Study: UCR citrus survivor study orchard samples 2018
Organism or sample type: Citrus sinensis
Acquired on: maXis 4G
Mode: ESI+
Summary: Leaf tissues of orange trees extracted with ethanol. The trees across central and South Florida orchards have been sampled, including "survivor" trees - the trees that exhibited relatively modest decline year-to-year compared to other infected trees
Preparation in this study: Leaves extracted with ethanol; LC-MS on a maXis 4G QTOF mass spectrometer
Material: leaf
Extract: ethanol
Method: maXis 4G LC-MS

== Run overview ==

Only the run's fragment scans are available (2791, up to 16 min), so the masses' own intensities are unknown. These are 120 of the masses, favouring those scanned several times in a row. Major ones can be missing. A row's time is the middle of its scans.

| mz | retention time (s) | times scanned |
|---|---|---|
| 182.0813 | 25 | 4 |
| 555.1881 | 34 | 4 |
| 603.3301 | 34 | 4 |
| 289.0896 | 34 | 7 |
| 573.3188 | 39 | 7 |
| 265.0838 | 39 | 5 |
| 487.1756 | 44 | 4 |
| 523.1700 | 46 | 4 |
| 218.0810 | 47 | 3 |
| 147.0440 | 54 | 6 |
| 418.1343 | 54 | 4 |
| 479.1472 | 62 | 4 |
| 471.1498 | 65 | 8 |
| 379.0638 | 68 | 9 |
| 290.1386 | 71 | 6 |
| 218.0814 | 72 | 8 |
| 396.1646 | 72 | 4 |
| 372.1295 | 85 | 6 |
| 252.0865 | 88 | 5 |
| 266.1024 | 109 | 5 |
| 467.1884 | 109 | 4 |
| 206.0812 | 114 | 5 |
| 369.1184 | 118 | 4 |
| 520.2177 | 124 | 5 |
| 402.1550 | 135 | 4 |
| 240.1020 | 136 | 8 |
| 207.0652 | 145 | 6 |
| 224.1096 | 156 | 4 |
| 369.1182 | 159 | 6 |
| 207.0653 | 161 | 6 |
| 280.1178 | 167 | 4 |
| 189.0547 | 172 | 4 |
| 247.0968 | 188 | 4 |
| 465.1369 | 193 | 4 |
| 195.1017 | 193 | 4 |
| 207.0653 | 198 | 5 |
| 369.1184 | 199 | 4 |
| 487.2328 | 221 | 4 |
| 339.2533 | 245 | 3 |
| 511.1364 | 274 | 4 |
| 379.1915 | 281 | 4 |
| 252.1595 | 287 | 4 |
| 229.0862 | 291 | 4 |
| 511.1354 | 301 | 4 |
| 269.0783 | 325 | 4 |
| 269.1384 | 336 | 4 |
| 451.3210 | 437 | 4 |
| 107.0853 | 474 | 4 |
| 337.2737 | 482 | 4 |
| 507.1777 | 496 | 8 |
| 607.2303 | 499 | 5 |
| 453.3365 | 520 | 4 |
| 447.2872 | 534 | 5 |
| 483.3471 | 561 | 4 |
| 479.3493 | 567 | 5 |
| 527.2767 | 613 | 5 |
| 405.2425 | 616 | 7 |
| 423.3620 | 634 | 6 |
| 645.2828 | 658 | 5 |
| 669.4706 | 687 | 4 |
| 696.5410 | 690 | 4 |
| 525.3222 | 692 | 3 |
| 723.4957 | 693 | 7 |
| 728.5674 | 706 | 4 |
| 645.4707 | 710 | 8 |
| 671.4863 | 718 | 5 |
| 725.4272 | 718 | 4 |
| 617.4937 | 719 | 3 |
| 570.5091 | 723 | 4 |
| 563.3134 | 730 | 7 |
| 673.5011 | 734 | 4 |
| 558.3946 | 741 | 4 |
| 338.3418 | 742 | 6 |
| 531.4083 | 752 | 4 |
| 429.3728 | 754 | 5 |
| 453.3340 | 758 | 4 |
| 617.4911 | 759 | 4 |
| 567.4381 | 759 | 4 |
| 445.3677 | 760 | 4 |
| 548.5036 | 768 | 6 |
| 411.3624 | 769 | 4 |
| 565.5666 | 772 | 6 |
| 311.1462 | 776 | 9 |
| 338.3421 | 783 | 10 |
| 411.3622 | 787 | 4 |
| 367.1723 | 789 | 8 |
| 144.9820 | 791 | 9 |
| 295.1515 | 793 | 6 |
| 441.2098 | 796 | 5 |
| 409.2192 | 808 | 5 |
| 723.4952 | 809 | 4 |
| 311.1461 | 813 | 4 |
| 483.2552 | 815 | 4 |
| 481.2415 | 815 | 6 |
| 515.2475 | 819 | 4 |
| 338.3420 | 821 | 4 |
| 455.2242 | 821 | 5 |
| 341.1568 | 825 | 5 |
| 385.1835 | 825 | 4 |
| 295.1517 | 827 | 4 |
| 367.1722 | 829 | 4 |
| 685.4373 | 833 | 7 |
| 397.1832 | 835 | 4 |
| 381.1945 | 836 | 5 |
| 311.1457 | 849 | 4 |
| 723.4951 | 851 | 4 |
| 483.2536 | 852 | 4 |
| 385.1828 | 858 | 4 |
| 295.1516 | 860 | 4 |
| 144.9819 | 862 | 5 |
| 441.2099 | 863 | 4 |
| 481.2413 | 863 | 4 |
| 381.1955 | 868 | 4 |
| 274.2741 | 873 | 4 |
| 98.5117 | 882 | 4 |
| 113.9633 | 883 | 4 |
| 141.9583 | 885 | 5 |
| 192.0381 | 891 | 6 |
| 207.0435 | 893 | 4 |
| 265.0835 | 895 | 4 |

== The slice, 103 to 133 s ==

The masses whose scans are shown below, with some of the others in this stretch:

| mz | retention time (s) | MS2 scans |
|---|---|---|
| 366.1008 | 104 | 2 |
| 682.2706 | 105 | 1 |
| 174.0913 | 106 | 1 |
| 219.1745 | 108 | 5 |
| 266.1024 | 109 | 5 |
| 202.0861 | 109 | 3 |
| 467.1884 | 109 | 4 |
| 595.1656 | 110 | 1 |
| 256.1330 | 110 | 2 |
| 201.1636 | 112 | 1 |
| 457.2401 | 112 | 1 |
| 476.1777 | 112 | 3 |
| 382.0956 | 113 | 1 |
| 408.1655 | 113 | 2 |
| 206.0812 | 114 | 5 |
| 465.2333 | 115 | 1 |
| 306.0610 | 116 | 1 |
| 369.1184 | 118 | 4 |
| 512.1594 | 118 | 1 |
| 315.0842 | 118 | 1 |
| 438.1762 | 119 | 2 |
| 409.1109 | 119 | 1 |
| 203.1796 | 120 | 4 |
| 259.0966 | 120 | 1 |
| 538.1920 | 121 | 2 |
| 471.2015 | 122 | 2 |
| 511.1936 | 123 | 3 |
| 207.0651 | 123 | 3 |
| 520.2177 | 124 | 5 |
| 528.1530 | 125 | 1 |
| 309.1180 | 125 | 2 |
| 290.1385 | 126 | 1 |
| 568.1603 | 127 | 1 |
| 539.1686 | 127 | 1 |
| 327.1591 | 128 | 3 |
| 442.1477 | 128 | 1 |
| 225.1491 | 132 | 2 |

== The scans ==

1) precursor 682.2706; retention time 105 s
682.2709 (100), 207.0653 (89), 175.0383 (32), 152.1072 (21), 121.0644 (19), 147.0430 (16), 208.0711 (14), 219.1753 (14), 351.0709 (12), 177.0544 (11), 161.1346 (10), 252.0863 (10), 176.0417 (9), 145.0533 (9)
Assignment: Tentative composition C32H44NO15+.
Peaks: 121.0644 = C8H9O+ | 147.0430 = C9H7O2+ | 152.1072 = C9H14NO+ | 175.0383 = C10H7O3+ | 177.0544 = C10H9O3+ | 207.0653 = C11H11O4+ | 252.0863 = C12H14NO5+ | 351.0709 = C16H15O9+ | 682.2709 = precursor

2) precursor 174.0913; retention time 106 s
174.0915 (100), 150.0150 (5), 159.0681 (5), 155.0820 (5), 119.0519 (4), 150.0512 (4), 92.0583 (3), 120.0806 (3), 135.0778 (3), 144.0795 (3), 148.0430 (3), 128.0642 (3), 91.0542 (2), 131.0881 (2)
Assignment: Ion C11H12NO+, likely [M+H]+ of C11H11NO; structure open.

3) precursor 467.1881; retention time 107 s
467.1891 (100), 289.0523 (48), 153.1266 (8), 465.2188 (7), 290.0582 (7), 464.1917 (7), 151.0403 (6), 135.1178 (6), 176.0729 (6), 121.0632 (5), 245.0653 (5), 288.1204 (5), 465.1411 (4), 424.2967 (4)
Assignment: No confident match or formula.

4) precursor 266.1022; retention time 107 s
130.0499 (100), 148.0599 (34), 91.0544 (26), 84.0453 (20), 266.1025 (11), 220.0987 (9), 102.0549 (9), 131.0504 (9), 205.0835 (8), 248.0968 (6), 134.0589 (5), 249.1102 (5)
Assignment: Tentative composition C13H16NO5+. This scan alone may not settle the call.
Peaks: 91.0544 = C7H7+ | 102.0549 = C4H8NO2+ | 130.0499 = C5H8NO3+ | 134.0589 = C8H8NO+ | 148.0599 = C5H10NO4+ | 266.1025 = precursor
Chance of each structure for C13H15NO5 [M+H]+: N-Phenylacetylglutamic acid, O=C(O)CCC(NC(=O)Cc1ccccc1)C(=O)O, p=22% | something else, p=78%

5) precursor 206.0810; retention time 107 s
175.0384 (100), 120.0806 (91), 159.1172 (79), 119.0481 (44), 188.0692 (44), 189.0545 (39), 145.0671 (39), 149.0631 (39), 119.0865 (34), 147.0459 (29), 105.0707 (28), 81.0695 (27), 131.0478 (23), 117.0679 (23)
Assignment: The ion is C11H12NO3+. This scan alone may not settle the call.

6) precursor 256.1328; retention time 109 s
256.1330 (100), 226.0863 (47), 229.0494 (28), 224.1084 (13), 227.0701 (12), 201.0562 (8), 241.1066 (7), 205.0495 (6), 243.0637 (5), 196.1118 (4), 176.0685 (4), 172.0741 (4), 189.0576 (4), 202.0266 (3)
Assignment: The ion is C16H18NO2+.

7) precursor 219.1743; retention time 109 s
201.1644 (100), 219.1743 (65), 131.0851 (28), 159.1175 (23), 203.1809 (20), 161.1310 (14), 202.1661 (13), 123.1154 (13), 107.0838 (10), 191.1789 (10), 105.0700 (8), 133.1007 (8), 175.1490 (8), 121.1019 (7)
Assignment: The ion is C15H23O+. This scan alone may not settle the call.
Peaks: 105.0700 = C8H9+ | 121.1019 = C9H13+ loss of C6H10O | 131.0851 = C10H11+ loss of C5H12O | 133.1007 = C10H13+ loss of C5H10O | 159.1175 = C12H15+ loss of C3H8O | 191.1789 = C14H23+ loss of CO | 201.1644 = C15H21+ loss of H2O | 219.1743 = precursor

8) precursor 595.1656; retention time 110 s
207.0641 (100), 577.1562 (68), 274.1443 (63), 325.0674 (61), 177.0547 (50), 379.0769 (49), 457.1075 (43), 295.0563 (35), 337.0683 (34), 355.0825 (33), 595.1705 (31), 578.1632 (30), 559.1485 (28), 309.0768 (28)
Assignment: The ion is C27H31O15+. This scan alone may not settle the call.

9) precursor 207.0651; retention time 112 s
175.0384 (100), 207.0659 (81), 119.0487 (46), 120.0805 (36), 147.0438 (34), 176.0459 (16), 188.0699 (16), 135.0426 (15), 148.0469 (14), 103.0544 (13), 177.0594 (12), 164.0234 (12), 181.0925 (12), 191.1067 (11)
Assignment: Precursor loses CH4O to 175.0384, C2H4O2 to 147.0438. Low-mass fragments fit 103.0544 C8H7+.

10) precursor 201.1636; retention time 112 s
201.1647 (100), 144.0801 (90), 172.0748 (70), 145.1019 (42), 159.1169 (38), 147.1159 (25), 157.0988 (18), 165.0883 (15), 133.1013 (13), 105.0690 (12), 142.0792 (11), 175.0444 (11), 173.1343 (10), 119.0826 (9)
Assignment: Tentative composition C15H21+.

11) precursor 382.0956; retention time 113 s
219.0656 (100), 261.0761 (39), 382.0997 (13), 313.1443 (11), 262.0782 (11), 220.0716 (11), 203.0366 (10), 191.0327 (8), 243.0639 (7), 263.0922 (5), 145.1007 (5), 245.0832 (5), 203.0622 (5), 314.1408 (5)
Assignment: Tentative composition C17H20NO7S+.
Peaks: 145.1007 = C11H13+ | 191.0327 = C10H7O4+ | 203.0366 = C8H11O4S+ | 219.0656 = C12H11O4+ | 243.0639 = C14H11O4+ | 245.0832 = C11H17O4S+ | 261.0761 = C14H13O5+

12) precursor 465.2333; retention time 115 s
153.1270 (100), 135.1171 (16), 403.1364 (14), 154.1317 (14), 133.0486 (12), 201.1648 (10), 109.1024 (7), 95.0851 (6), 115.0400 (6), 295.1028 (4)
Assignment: Low-mass fragments fit 153.1270 C10H17O+, 135.1171 C10H15+, 95.0851 C7H11+.

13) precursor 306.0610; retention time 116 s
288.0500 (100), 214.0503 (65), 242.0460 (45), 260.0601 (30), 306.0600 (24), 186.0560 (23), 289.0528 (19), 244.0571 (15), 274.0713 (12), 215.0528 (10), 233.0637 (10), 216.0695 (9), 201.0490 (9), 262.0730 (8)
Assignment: The ion is C14H12NO7+. This scan alone may not settle the call.
Peaks: 214.0503 = C12H8NO3+ loss of C2H4O4 | 288.0500 = C14H10NO6+ loss of H2O | 306.0600 = precursor

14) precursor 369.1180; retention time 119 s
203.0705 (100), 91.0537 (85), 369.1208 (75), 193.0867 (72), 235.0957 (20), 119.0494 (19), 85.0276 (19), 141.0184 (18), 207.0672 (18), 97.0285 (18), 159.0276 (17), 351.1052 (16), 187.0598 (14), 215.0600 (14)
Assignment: Precursor loses C6H8O6 to 193.0867. Low-mass fragments fit 141.0184 C6H5O4+, 97.0285 C5H5O2+, 91.0537 C7H7+, 85.0276 C4H5O2+.

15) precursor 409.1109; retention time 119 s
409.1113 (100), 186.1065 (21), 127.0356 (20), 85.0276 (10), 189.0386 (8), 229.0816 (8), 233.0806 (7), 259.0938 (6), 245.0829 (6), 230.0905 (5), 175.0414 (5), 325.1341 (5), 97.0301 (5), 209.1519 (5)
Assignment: The ion is C17H22NaO10+. This ion alone may not settle the call.

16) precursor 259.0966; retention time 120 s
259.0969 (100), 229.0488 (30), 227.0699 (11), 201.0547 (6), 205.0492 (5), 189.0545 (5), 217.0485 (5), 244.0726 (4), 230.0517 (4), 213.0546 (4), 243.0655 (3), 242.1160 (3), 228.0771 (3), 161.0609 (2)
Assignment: The ion is C15H15O4+.
Peaks: 189.0545 = C11H9O3+ loss of C4H6O | 201.0547 = C12H9O3+ loss of C3H6O | 205.0492 = C11H9O4+ loss of C4H6 | 213.0546 = C13H9O3+ loss of C2H6O | 217.0485 = C12H9O4+ loss of C3H6 | 227.0699 = C14H11O3+ loss of CH4O | 229.0488 = C13H9O4+ loss of C2H6 | 243.0655 = C14H11O4+ loss of CH4 | 244.0726 = C14H12O4+• | 259.0969 = precursor

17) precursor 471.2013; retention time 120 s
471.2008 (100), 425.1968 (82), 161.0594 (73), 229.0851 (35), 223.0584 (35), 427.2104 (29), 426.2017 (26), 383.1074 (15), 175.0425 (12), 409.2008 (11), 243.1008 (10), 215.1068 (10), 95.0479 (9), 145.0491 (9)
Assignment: [M+H]+ of C26H30O8, probably Limonin, CC1(C)OC2CC(=O)OCC23C1CC(=O)C1(C)C3CCC2(C)C(c3ccoc3)OC(=O)C3OC321.
Peaks: 145.0491 = C6H9O4+ | 161.0594 = C10H9O2+ | 215.1068 = C14H15O2+ | 229.0851 = C14H13O3+ | 243.1008 = C15H15O3+ | 409.2008 = C25H29O5+ loss of CH2O3 | 425.1968 = C25H29O6+ loss of CH2O2 | 427.2104 = C25H31O6+ loss of CO2 | 471.2008 = precursor
Chance of each structure for C26H30O8 [M+H]+: Limonin, CC1(C)OC2CC(=O)OCC23C1CC(=O)C1(C)C3CCC2(C)C(c3ccoc3)OC(=O)C3OC321, p=77% | CC1(C)OC2CCC(=O)OC23C1CC(=O)C1(C)C3CCC2(C)C(c3ccoc3)OC(=O)C3OC321, p=3% | something else, p=20%

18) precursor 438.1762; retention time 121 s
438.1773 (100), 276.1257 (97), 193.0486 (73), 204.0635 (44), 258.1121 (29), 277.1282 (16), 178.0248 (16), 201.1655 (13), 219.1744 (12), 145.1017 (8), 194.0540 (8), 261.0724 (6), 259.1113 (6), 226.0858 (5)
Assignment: The ion is C21H28NO9+. This scan alone may not settle the call.

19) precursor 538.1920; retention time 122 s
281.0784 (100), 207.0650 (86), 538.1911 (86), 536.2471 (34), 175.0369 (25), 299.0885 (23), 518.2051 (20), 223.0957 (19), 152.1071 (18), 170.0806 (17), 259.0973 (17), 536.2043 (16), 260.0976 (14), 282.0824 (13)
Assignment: Ion C25H32NO12+, likely [M+H]+ of C25H31NO12; structure open.

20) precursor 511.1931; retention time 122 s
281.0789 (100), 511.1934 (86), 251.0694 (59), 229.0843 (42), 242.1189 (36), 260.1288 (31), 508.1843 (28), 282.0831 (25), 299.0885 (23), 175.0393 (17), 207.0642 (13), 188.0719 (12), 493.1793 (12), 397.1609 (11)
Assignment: Ion C26H32NaO9+, likely [M+Na]+ of C26H32O9; structure open.
Peaks: 175.0393 = C10H7O3+ | 207.0642 = C11H11O4+ | 251.0694 = C16H11O3+ | 281.0789 = C15H14NaO4+ | 299.0885 = C15H16NaO5+ | 397.1609 = C21H26NaO6+ | 511.1934 = precursor

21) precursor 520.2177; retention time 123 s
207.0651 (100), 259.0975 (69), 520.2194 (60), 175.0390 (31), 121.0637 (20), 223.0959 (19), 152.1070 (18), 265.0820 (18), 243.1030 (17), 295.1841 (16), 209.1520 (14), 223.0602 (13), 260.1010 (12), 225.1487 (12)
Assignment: Ion C26H34NO10+, likely [M+H]+ of C26H33NO10; structure open. This scan alone may not settle the call.
Peaks: 121.0637 = C8H9O+ | 152.1070 = C9H14NO+ | 175.0390 = C10H7O3+ | 207.0651 = C11H11O4+ | 223.0602 = C11H11O5+ | 223.0959 = C12H15O4+ | 225.1487 = C13H21O3+ | 243.1030 = C18H13N+• | 520.2194 = precursor
Chance of each structure for C26H33NO10 [M+H]+: CNCCc1ccc(OC2OC(COC(=O)C=Cc3cc(OC)c(O)c(OC)c3)C(O)C(O)C2O)cc1 (in silico), p=17% | something else, p=83%

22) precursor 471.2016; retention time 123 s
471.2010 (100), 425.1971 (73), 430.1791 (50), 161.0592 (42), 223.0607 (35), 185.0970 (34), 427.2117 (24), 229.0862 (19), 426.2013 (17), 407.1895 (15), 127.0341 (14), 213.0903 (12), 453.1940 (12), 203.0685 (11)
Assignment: The ion is C26H31O8+.

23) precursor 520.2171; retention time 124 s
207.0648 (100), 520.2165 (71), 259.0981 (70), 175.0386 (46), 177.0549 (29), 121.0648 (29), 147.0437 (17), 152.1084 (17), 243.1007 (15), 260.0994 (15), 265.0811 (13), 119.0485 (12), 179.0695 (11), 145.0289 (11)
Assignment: Ion C26H34NO10+, likely [M+H]+ of C26H33NO10; structure open. This scan alone may not settle the call.
Peaks: 119.0485 = C8H7O+ | 121.0648 = C8H9O+ | 145.0289 = C9H5O2+ | 147.0437 = C9H7O2+ | 175.0386 = C10H7O3+ | 177.0549 = C10H9O3+ | 179.0695 = C10H11O3+ | 207.0648 = C11H11O4+ | 243.1007 = C15H15O3+ | 259.0981 = C18H13NO+• | 520.2165 = precursor
Chance of each structure for C26H33NO10 [M+H]+: CNCCc1ccc(OC2OC(COC(=O)C=Cc3cc(OC)c(O)c(OC)c3)C(O)C(O)C2O)cc1 (in silico), p=17% | something else, p=83%

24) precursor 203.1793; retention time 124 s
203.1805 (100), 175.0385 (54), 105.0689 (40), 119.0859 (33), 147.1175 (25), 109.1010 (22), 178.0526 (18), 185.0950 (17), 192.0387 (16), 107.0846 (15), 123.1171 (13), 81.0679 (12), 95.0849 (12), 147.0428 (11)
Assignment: The ion is C15H23+.

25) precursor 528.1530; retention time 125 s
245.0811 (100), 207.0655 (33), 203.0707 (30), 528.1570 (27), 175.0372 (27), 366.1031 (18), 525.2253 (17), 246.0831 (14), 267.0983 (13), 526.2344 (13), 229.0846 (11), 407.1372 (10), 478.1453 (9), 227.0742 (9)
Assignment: Ion C23H30NO11S+, likely [M+H]+ of C23H29NO11S; structure open. This scan alone may not settle the call.
Peaks: 203.0707 = C12H11O3+ | 207.0655 = C11H11O4+ | 227.0742 = C11H15O3S+ | 229.0846 = C14H13O3+ | 245.0811 = C14H13O4+ | 366.1031 = C13H20NO11+ | 407.1372 = C17H27O9S+ | 528.1570 = precursor
Chance of each structure for C23H29NO11S [M+H]+: CC1(C)Oc2ccc3ccc(=O)oc3c2C(SCC(N)C(=O)O)C1OC1OC(CO)C(O)C(O)C1O (in silico), p=14% | something else, p=86%

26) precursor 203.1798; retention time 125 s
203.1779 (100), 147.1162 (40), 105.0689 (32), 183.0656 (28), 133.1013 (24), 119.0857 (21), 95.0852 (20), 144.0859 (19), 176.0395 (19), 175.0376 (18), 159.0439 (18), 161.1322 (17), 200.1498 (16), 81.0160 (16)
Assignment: Precursor loses C3H6 to 161.1322, C4H8 to 147.1162. Low-mass fragments fit 161.1322 C12H17+, 147.1162 C11H15+, 133.1013 C10H13+, 119.0857 C9H11+, 95.0852 C7H11+.

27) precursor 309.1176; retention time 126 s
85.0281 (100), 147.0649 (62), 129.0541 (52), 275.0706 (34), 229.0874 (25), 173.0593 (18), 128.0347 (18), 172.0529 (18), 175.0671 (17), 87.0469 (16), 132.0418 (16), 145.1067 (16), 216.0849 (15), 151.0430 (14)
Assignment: Tentative composition C12H21O9+.

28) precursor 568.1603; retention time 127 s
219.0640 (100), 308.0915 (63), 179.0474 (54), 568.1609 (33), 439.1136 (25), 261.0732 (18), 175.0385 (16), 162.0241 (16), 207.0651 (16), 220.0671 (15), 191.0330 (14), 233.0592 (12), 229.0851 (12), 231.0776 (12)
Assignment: Ion C24H30N3O11S+, likely [M+H]+ of C24H29N3O11S; structure open. Likely class: Carboxylic acids and derivatives.
Peaks: 162.0241 = C8H6N2S+• | 175.0385 = C10H7O3+ | 191.0330 = C10H7O4+ | 207.0651 = C11H11O4+ | 219.0640 = C12H11O4+ | 261.0732 = C18H13S+ | 439.1136 = C22H19N2O8+
Chance of each structure for C24H29N3O11S [M+H]+: COc1cc2oc(=O)ccc2cc1C(SCC(NC(=O)CCC(N)C(=O)O)C(=O)NCC(=O)O)C(O)C(C)=O, p=10% | CC1(C)Oc2cc(O)c3ccc(=O)oc3c2C(SCC(NC(=O)CCC(N)C(=O)O)C(=O)NCC(=O)O)C1O (in silico), p=9% | CC1(C)Oc2c(O)cc3ccc(=O)oc3c2C(SCC(NC(=O)CCC(N)C(=O)O)C(=O)NCC(=O)O)C1O (in silico), p=3% | something else, p=78%

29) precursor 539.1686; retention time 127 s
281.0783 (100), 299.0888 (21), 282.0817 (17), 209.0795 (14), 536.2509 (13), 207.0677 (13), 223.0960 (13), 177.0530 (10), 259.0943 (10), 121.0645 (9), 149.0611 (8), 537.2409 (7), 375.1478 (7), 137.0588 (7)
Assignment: Tentative composition C30H28NaO8+.
Peaks: 121.0645 = C8H9O+ | 137.0588 = C8H9O2+ | 223.0960 = C12H15O4+ | 259.0943 = C13H16NaO4+ | 281.0783 = C15H14NaO4+ | 299.0888 = C15H16NaO5+

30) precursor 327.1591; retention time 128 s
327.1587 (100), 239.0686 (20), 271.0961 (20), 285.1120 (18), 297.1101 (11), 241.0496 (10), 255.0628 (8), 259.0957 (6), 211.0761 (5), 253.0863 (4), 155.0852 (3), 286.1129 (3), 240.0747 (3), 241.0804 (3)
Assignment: The ion is C20H23O4+. This scan alone may not settle the call.

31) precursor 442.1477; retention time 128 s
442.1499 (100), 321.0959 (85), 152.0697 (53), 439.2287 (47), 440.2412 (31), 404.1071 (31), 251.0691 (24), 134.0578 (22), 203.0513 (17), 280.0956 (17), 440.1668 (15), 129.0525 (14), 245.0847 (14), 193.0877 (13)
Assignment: Precursor loses C6H10O5 to 280.0956.

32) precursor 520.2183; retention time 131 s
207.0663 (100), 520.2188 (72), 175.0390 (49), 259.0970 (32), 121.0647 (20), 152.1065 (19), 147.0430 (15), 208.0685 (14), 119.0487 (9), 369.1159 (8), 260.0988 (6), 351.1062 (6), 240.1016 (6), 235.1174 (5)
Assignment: Ion C26H34NO10+, likely [M+H]+ of C26H33NO10; structure open.
Peaks: 119.0487 = C8H7O+ | 121.0647 = C8H9O+ | 147.0430 = C9H7O2+ | 152.1065 = C9H14NO+ | 175.0390 = C10H7O3+ | 235.1174 = C10H19O6+ | 240.1016 = C15H14NO2+ | 259.0970 = C15H15O4+ | 351.1062 = C17H19O8+ | 369.1159 = C17H21O9+ | 520.2188 = precursor
Chance of each structure for C26H33NO10 [M+H]+: CNCCc1ccc(OC2OC(COC(=O)C=Cc3cc(OC)c(O)c(OC)c3)C(O)C(O)C2O)cc1 (in silico), p=21% | something else, p=79%

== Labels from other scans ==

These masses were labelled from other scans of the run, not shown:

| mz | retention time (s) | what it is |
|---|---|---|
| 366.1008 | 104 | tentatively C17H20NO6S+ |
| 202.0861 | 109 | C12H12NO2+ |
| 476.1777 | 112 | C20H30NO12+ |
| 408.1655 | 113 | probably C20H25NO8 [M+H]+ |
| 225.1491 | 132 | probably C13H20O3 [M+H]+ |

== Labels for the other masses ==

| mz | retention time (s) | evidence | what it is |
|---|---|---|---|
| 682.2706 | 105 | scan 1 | tentatively C32H44NO15+ |
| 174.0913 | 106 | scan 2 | probably C11H11NO [M+H]+ |
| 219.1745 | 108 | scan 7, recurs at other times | probably C15H23O+ (perhaps background, or a peak's tail) |
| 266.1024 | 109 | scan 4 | tentatively C13H16NO5+ |
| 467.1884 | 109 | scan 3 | no label |
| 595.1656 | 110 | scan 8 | probably C27H31O15+ |
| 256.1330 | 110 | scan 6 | probably C16H18NO2+ |
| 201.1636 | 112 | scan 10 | tentatively C15H21+ |
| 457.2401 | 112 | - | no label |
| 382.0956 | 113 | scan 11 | tentatively C17H20NO7S+ |
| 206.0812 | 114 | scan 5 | probably C11H12NO3+ |
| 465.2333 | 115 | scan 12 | no label |
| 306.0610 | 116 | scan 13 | probably C14H12NO7+ |
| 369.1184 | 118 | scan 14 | no label |
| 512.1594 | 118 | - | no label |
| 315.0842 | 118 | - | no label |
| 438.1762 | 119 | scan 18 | probably C21H28NO9+ |
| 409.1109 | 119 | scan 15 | probably C17H22NaO10+ |
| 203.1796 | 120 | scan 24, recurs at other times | probably C15H23+ (perhaps background, or a peak's tail) |
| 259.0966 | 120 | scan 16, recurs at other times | C15H15O4+ (perhaps background, or a peak's tail) |
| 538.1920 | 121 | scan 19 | probably C25H31NO12 [M+H]+ |
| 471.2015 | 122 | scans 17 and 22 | likely Limonin, C26H30O8 [M+H]+ |
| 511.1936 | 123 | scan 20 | probably C26H32O9 [M+Na]+ |
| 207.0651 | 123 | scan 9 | no label |
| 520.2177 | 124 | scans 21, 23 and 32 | probably C26H33NO10 [M+H]+ |
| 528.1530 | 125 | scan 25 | probably C23H29NO11S [M+H]+ |
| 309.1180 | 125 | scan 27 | tentatively C12H21O9+ |
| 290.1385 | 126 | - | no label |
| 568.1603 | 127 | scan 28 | probably C24H29N3O11S [M+H]+ |
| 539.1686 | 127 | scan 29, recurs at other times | tentatively C30H28NaO8+ (perhaps background, or a peak's tail) |
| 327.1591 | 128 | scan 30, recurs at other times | probably C20H23O4+ (perhaps background, or a peak's tail) |
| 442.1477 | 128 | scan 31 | no label |